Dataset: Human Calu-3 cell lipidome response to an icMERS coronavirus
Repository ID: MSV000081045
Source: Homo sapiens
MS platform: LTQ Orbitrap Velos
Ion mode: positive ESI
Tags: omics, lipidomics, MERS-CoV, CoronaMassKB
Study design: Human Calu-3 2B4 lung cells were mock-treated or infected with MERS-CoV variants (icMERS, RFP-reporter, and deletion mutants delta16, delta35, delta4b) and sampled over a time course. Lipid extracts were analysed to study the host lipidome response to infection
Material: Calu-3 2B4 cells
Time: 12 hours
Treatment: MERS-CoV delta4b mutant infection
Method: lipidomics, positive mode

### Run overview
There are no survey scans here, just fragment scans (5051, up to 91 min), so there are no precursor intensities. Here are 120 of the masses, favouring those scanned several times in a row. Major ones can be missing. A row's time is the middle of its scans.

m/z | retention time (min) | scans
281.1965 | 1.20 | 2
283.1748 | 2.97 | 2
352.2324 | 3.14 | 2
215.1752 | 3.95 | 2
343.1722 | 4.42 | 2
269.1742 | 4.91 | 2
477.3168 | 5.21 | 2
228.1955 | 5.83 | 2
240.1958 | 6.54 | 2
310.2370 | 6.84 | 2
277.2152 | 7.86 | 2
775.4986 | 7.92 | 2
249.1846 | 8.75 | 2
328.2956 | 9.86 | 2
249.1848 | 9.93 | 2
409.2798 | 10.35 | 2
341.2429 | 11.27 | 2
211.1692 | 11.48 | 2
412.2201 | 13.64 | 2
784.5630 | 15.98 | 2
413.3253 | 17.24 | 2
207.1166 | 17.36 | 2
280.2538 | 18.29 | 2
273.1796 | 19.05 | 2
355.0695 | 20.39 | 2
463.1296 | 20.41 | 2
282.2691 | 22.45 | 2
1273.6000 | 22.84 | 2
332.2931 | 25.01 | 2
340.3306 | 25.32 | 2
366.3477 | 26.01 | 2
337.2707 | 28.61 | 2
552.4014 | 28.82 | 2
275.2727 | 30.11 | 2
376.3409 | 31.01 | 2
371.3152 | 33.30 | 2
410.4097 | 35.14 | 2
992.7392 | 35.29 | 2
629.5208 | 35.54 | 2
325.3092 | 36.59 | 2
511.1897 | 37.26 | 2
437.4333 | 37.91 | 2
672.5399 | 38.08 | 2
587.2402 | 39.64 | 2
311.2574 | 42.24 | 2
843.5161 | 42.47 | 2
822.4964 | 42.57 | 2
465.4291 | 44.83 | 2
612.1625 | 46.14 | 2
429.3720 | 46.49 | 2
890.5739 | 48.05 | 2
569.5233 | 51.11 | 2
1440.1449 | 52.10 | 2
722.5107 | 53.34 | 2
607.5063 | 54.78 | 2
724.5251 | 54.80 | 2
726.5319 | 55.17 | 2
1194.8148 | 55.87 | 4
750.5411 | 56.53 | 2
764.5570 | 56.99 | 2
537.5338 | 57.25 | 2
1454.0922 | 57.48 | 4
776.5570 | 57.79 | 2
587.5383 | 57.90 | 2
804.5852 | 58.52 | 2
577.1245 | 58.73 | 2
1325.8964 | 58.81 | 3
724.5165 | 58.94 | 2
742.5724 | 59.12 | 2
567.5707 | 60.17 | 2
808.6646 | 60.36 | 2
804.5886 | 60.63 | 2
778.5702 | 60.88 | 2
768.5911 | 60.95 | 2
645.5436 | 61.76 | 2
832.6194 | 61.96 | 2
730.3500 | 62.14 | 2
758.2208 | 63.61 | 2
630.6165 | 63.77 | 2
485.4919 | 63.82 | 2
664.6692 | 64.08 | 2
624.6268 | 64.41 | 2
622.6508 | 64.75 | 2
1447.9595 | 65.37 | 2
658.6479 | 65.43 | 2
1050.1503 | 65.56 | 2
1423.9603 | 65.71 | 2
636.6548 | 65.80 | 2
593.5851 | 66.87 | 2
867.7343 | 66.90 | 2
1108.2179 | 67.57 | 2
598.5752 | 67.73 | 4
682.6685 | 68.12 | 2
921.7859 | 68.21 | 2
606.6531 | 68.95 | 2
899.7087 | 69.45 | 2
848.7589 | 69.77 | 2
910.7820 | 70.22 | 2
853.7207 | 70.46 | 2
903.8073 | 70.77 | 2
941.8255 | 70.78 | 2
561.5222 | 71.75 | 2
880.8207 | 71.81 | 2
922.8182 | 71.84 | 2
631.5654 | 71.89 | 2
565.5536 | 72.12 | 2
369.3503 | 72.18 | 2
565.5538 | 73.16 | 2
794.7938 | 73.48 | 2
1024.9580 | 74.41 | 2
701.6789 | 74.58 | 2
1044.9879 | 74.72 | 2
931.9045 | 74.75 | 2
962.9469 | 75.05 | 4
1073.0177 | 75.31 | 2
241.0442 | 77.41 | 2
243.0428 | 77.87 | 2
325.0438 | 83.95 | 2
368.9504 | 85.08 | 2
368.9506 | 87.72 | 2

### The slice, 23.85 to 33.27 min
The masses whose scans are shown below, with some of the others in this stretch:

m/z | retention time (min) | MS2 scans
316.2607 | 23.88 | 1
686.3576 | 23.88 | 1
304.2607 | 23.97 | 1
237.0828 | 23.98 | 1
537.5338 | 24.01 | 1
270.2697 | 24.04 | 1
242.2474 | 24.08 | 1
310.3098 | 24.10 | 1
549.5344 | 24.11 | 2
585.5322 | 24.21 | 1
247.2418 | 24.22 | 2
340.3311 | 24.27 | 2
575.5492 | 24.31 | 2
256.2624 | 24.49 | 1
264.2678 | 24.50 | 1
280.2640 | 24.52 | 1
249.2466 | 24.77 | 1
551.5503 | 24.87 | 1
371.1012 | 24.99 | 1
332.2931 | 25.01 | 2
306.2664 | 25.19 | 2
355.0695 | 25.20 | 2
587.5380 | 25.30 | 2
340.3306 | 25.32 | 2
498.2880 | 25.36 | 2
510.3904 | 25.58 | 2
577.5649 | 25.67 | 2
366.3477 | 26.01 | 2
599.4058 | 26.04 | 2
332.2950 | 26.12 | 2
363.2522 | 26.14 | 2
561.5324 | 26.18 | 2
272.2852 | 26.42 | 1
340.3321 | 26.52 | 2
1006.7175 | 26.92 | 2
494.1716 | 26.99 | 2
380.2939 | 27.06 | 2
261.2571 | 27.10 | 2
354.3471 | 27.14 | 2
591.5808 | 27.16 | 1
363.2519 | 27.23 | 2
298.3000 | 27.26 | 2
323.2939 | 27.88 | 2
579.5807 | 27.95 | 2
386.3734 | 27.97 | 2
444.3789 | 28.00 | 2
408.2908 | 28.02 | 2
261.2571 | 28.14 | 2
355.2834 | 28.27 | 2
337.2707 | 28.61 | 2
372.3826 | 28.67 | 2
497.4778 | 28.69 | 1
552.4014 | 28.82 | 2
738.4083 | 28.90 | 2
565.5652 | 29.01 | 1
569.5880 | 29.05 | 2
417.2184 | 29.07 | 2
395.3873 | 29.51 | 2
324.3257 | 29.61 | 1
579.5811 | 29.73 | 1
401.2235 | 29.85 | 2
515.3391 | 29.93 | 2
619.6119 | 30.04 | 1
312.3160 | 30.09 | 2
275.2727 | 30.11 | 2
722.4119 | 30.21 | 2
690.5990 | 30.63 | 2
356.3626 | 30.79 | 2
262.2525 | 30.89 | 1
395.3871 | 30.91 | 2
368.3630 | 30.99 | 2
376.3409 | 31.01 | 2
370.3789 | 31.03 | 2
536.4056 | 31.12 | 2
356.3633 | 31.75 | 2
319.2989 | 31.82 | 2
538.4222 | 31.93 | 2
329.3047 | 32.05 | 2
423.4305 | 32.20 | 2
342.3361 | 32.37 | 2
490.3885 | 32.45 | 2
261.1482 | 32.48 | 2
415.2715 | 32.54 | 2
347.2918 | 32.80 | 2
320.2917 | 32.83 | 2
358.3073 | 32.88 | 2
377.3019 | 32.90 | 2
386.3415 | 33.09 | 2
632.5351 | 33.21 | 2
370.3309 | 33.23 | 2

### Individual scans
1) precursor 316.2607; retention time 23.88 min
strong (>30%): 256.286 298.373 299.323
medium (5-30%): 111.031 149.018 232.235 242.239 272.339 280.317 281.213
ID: Best ion formula, uncertain: C19H35NNaO+. Another ion of the same compound would help confirm this. Much of the strong signal is not assigned to this ion.

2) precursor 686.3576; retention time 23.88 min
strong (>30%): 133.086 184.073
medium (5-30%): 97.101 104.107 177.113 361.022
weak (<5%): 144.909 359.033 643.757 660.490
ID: Small ions: 133.086 C6H13O3+, 104.107 C5H14NO+, 97.101 C7H13+. Commonly read as 133.086 (polyethylene glycol unit), though other structures fit. No confident formula. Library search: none.

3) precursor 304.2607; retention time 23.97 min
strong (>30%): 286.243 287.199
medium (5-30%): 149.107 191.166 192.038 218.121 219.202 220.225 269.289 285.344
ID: The ion is C18H35NNaO+. Another ion of the same compound would help confirm this. Much of the strong signal is not assigned to this ion.

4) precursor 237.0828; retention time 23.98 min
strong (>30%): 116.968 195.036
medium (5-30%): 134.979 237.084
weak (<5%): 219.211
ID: Likely inorganic or metal-containing ion. (p = 0.93)

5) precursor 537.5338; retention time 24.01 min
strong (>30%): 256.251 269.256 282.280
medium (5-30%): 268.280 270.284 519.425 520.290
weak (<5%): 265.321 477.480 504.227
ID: Best ion formula, uncertain: C34H69N2O2+. (p = 0.75).
Peak assignments: 477.480: C31H61N2O+ (C3H8O lost); 282.280: C18H36NO+
Chance of each structure for C34H68N2O2 [M+H]+: N-[2-(hexadecanoylamino)ethyl]hexadecanamide, CCCCCCCCCCCCCCCC(=O)NCCNC(=O)CCCCCCCCCCCCCCC, p=29%; other, p=71%

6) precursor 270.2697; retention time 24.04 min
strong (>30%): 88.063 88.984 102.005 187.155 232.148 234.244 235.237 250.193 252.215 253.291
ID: No confident formula. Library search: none.

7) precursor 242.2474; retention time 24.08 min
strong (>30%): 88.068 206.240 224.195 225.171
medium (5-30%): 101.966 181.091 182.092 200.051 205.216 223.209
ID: Best ion formula, uncertain: C15H32NO+. A better scan would help confirm this. Much of the strong signal is not assigned to this ion.

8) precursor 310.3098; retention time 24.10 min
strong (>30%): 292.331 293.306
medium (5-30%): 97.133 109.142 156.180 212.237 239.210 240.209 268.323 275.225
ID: Best ion formula, uncertain: C20H40NO+. A better scan would help confirm this. Much of the strong signal is not assigned to this ion.

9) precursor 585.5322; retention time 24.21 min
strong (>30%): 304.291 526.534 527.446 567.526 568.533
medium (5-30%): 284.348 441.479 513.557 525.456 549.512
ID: The ion is C36H70N2NaO2+. Another ion of the same compound would help confirm this. (p = 0.98).
Peak assignments: 567.526: C36H68N2NaO+ (H2O lost); 526.534: C35H69NNa+ (CHNO2 lost); 441.479: C28H61N2O+

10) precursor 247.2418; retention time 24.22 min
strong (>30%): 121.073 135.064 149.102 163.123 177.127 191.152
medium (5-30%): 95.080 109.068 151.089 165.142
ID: The ion is C18H31+. A better scan would help confirm this. Much of the strong signal is not assigned to this ion.

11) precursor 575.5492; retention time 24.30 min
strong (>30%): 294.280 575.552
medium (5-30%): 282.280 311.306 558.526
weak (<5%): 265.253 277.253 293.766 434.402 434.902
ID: The ion is C37H71N2O2+. (p = 0.94).
Peak assignments: 575.552: C37H71N2O2+ precursor; 558.526: C37H68NO2+ (NH3 lost); 311.306: C19H39N2O+; 294.280: C19H36NO+; 282.280: C18H36NO+; 277.253: C19H33O+; 265.253: C18H33O+

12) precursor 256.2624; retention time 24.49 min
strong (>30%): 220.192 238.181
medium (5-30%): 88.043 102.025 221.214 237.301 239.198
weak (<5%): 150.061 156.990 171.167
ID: Best ion formula, uncertain: C16H34NO+. A better scan would help confirm this. Much of the strong signal is not assigned to this ion.

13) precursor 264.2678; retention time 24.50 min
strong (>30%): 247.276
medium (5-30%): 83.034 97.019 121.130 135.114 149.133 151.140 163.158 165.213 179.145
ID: Best ion formula, uncertain: C18H34N+. A better scan would help confirm this. Much of the strong signal is not assigned to this ion.

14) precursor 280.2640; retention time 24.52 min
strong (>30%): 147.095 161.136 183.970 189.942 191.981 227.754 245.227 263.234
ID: Best ion formula, uncertain: C18H34NO+. A better scan would help confirm this.

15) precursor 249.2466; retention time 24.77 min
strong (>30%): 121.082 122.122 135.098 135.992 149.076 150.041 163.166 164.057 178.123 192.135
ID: No confident formula. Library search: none.

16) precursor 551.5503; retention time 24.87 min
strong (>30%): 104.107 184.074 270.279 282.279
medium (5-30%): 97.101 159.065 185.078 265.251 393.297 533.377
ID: Small ions: 104.107 C5H14NO+, 97.101 C7H13+. Commonly read as 104.107 (choline), though other structures fit. No confident formula. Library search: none.

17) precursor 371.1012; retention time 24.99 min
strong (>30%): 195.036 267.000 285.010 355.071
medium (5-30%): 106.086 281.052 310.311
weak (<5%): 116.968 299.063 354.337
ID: Likely siloxane background ion. (p = 0.95)

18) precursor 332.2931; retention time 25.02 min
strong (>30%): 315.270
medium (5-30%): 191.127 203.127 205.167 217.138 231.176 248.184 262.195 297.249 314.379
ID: The ion is C22H38NO+. (p = 0.98). Likely class: Fatty Acyls. A better scan would help confirm this.
Peak assignments: 315.270: C22H35O+ (NH3 lost); 231.176: C16H23O+

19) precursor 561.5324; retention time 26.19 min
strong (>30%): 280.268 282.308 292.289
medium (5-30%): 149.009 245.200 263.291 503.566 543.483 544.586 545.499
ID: Best ion formula, uncertain: C34H70N2NaO2+. Another ion of the same compound would help confirm this. Much of the strong signal is not assigned to this ion.

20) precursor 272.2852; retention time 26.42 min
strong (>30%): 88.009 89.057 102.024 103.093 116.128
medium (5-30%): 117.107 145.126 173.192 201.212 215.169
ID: No confident formula. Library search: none.

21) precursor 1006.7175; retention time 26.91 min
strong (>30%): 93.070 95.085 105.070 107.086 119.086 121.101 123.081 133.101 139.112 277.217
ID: Small ions: 139.112 C9H15O+, 133.101 C10H13+, 123.081 C8H11O+, 121.101 C9H13+, 119.086 C9H11+, 107.086 C8H11+, 105.070 C8H9+, 95.085 C7H11+, 93.070 C7H9+. No confident formula. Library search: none.

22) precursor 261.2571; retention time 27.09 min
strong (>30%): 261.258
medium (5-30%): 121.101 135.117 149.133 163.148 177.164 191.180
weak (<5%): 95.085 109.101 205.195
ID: The ion is C19H33+. (p = 1.00).
Peak assignments: 261.258: C19H33+ precursor; 205.195: C15H25+ (C4H8 lost); 191.180: C14H23+ (C5H10 lost); 177.164: C13H21+ (C6H12 lost); 163.148: C12H19+ (C7H14 lost); 149.133: C11H17+; 135.117: C10H15+; 121.101: C9H13+; 109.101: C8H13+; 95.085: C7H11+

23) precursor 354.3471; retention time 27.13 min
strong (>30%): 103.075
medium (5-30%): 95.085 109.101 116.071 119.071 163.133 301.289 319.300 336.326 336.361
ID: Small ions: 119.071 C5H11O3+, 116.071 C5H10NO2+, 109.101 C8H13+, 103.075 C5H11O2+, 95.085 C7H11+. No confident formula. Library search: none.

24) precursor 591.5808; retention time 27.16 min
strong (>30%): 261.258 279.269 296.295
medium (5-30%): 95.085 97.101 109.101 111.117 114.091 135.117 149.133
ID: The ion is C38H75N2O2+. (p = 0.98).
Peak assignments: 296.295: C19H38NO+; 279.269: C19H35O+; 261.258: C19H33+; 149.133: C11H17+; 135.117: C10H15+; 114.091: C6H12NO+; 111.117: C8H15+; 109.101: C8H13+; 97.101: C7H13+; 95.085: C7H11+

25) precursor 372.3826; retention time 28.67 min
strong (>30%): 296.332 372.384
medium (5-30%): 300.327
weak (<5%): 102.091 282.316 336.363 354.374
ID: C23H50NO2+; most likely C23H49NO2 as [M+H]+. No structure assigned. (p = 0.72).
Peak assignments: 372.384: C23H50NO2+ precursor; 354.374: C23H48NO+ (H2O lost); 336.363: C23H46N+ (2 H2O lost); 300.327: C19H42NO+ (C4H8O lost); 296.332: C20H42N+ (C3H8O2 lost); 102.091: C5H12NO+

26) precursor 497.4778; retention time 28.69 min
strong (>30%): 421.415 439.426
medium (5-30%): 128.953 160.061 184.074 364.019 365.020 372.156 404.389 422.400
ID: Tentative formulas, best first: C29H61N4O2+, score 0.17. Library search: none.

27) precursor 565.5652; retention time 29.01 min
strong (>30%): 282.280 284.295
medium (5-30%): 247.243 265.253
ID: The ion is C36H73N2O2+. (p = 0.97).
Peak assignments: 284.295: C18H38NO+; 282.280: C18H36NO+; 265.253: C18H33O+; 247.243: C18H31+

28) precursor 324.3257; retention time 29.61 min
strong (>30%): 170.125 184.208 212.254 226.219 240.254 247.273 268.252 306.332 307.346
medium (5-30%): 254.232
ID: No confident formula. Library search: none.

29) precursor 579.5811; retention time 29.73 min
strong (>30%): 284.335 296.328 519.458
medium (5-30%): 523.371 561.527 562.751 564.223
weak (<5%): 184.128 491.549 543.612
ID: Best ion formula, uncertain: C37H75N2O2+. A better scan would help confirm this. Much of the strong signal is not assigned to this ion.

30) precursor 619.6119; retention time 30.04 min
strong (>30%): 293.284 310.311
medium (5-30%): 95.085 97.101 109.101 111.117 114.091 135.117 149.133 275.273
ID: The ion is C40H79N2O2+. (p = 0.93).
Peak assignments: 310.311: C20H40NO+; 293.284: C20H37O+; 275.273: C20H35+; 149.133: C11H17+; 135.117: C10H15+; 114.091: C6H12NO+; 111.117: C8H15+; 109.101: C8H13+; 97.101: C7H13+; 95.085: C7H11+

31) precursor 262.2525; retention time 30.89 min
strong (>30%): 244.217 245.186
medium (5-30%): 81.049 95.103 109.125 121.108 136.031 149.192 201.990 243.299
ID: Best ion formula, uncertain: C18H32N+. Much of the strong signal is not assigned to this ion.

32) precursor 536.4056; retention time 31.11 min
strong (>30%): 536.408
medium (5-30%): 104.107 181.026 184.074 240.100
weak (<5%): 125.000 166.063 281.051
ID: C28H59NO6P+; most likely C28H58NO6P as [M+H]+. No structure assigned. (p = 0.98). Likely class: Glycerophospholipids.
Peak assignments: 536.408: C28H59NO6P+ precursor; 240.100: C8H19NO5P+; 184.074: C5H15NO4P+; 181.026: C5H10O5P+; 125.000: C2H6O4P+; 104.107: C5H14NO+

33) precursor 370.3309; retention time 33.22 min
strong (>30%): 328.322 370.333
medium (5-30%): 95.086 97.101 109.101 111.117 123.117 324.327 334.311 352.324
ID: C22H44NO3+; most likely C22H43NO3 as [M+H]+. No structure assigned. (p = 0.95).
Peak assignments: 370.333: C22H44NO3+ precursor; 334.311: C22H40NO+ (2 H2O lost); 328.322: C20H42NO2+ (C2H2O lost); 324.327: C21H42NO+ (CH2O2 lost); 123.117: C9H15+; 111.117: C8H15+; 109.101: C8H13+; 97.101: C7H13+; 95.086: C7H11+

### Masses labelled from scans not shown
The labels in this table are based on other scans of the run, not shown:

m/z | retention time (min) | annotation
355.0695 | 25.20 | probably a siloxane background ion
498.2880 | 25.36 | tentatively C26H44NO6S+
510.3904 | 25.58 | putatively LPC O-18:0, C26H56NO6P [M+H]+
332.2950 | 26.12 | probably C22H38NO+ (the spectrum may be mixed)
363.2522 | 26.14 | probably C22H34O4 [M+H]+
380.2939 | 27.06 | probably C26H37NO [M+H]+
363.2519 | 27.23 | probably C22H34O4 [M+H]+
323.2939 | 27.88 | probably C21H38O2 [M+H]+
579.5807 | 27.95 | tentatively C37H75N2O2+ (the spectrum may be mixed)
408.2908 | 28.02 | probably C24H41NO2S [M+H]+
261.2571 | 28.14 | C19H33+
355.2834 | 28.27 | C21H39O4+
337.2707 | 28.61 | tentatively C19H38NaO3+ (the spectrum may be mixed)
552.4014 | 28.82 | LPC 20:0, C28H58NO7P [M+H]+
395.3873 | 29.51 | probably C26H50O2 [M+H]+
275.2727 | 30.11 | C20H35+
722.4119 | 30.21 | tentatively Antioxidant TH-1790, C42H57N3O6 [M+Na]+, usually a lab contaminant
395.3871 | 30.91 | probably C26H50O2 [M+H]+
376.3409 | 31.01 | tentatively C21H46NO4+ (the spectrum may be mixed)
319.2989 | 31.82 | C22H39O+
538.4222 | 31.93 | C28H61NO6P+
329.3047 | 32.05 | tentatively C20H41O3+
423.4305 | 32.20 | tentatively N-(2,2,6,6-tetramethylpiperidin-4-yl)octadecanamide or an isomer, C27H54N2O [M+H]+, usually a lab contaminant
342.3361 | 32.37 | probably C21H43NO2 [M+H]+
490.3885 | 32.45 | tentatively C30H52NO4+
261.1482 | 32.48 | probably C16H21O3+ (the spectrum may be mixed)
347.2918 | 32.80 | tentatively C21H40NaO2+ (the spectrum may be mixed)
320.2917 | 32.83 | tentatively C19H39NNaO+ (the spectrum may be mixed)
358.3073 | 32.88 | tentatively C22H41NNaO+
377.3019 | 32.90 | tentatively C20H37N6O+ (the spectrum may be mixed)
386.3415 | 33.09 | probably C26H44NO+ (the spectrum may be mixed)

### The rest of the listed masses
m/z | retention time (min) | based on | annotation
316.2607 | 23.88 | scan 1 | tentatively C19H35NNaO+ (the spectrum may be mixed)
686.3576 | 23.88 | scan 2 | unknown
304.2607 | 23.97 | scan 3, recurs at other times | probably C18H35NNaO+ (the spectrum may be mixed) (perhaps background, or a peak's tail)
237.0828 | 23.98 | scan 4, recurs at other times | probably an inorganic or metal-containing ion (perhaps background, or a peak's tail)
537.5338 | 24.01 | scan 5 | tentatively C34H69N2O2+
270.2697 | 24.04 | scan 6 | unknown
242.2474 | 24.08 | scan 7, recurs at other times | tentatively C15H32NO+ (the spectrum may be mixed) (perhaps background, or a peak's tail)
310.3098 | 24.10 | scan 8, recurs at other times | tentatively C20H40NO+ (the spectrum may be mixed) (perhaps background, or a peak's tail)
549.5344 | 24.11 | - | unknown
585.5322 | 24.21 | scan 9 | probably C36H70N2NaO2+
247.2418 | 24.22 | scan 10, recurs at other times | probably C18H31+ (the spectrum may be mixed) (perhaps background, or a peak's tail)
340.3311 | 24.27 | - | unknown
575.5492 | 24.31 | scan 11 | C37H71N2O2+
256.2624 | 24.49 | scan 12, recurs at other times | tentatively C16H34NO+ (the spectrum may be mixed) (perhaps background, or a peak's tail)
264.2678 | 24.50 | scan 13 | tentatively C18H34N+ (the spectrum may be mixed)
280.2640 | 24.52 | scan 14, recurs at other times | tentatively C18H34NO+ (perhaps background, or a peak's tail)
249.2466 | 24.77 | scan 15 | unknown
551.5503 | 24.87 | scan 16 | unknown
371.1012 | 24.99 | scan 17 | probably a siloxane background ion
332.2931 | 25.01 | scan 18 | probably C22H38NO+
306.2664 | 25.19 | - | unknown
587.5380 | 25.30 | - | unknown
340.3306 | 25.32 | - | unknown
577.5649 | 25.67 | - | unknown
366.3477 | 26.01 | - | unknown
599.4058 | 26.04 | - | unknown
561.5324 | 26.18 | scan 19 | tentatively C34H70N2NaO2+ (the spectrum may be mixed)
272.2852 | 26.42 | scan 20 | unknown
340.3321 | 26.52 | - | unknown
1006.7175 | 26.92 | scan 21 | unknown
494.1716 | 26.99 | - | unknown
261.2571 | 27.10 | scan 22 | C19H33+
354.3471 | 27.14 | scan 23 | unknown
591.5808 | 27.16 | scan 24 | C38H75N2O2+
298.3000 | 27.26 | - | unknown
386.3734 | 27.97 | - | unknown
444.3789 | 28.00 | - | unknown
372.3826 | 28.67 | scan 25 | probably C23H49NO2 [M+H]+
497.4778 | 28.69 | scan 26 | unknown
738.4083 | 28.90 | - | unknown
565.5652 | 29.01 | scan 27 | C36H73N2O2+
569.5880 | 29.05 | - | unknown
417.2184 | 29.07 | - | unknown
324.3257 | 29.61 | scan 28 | unknown
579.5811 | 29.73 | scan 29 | tentatively C37H75N2O2+ (the spectrum may be mixed)
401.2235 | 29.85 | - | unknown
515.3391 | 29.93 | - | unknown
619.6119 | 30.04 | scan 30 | C40H79N2O2+
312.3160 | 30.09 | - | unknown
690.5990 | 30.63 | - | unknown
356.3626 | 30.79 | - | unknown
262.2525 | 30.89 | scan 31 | tentatively C18H32N+ (the spectrum may be mixed)
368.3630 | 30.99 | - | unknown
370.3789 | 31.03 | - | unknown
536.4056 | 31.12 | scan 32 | probably C28H58NO6P [M+H]+
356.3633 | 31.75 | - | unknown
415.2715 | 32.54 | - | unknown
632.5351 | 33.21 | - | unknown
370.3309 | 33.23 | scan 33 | probably C22H43NO3 [M+H]+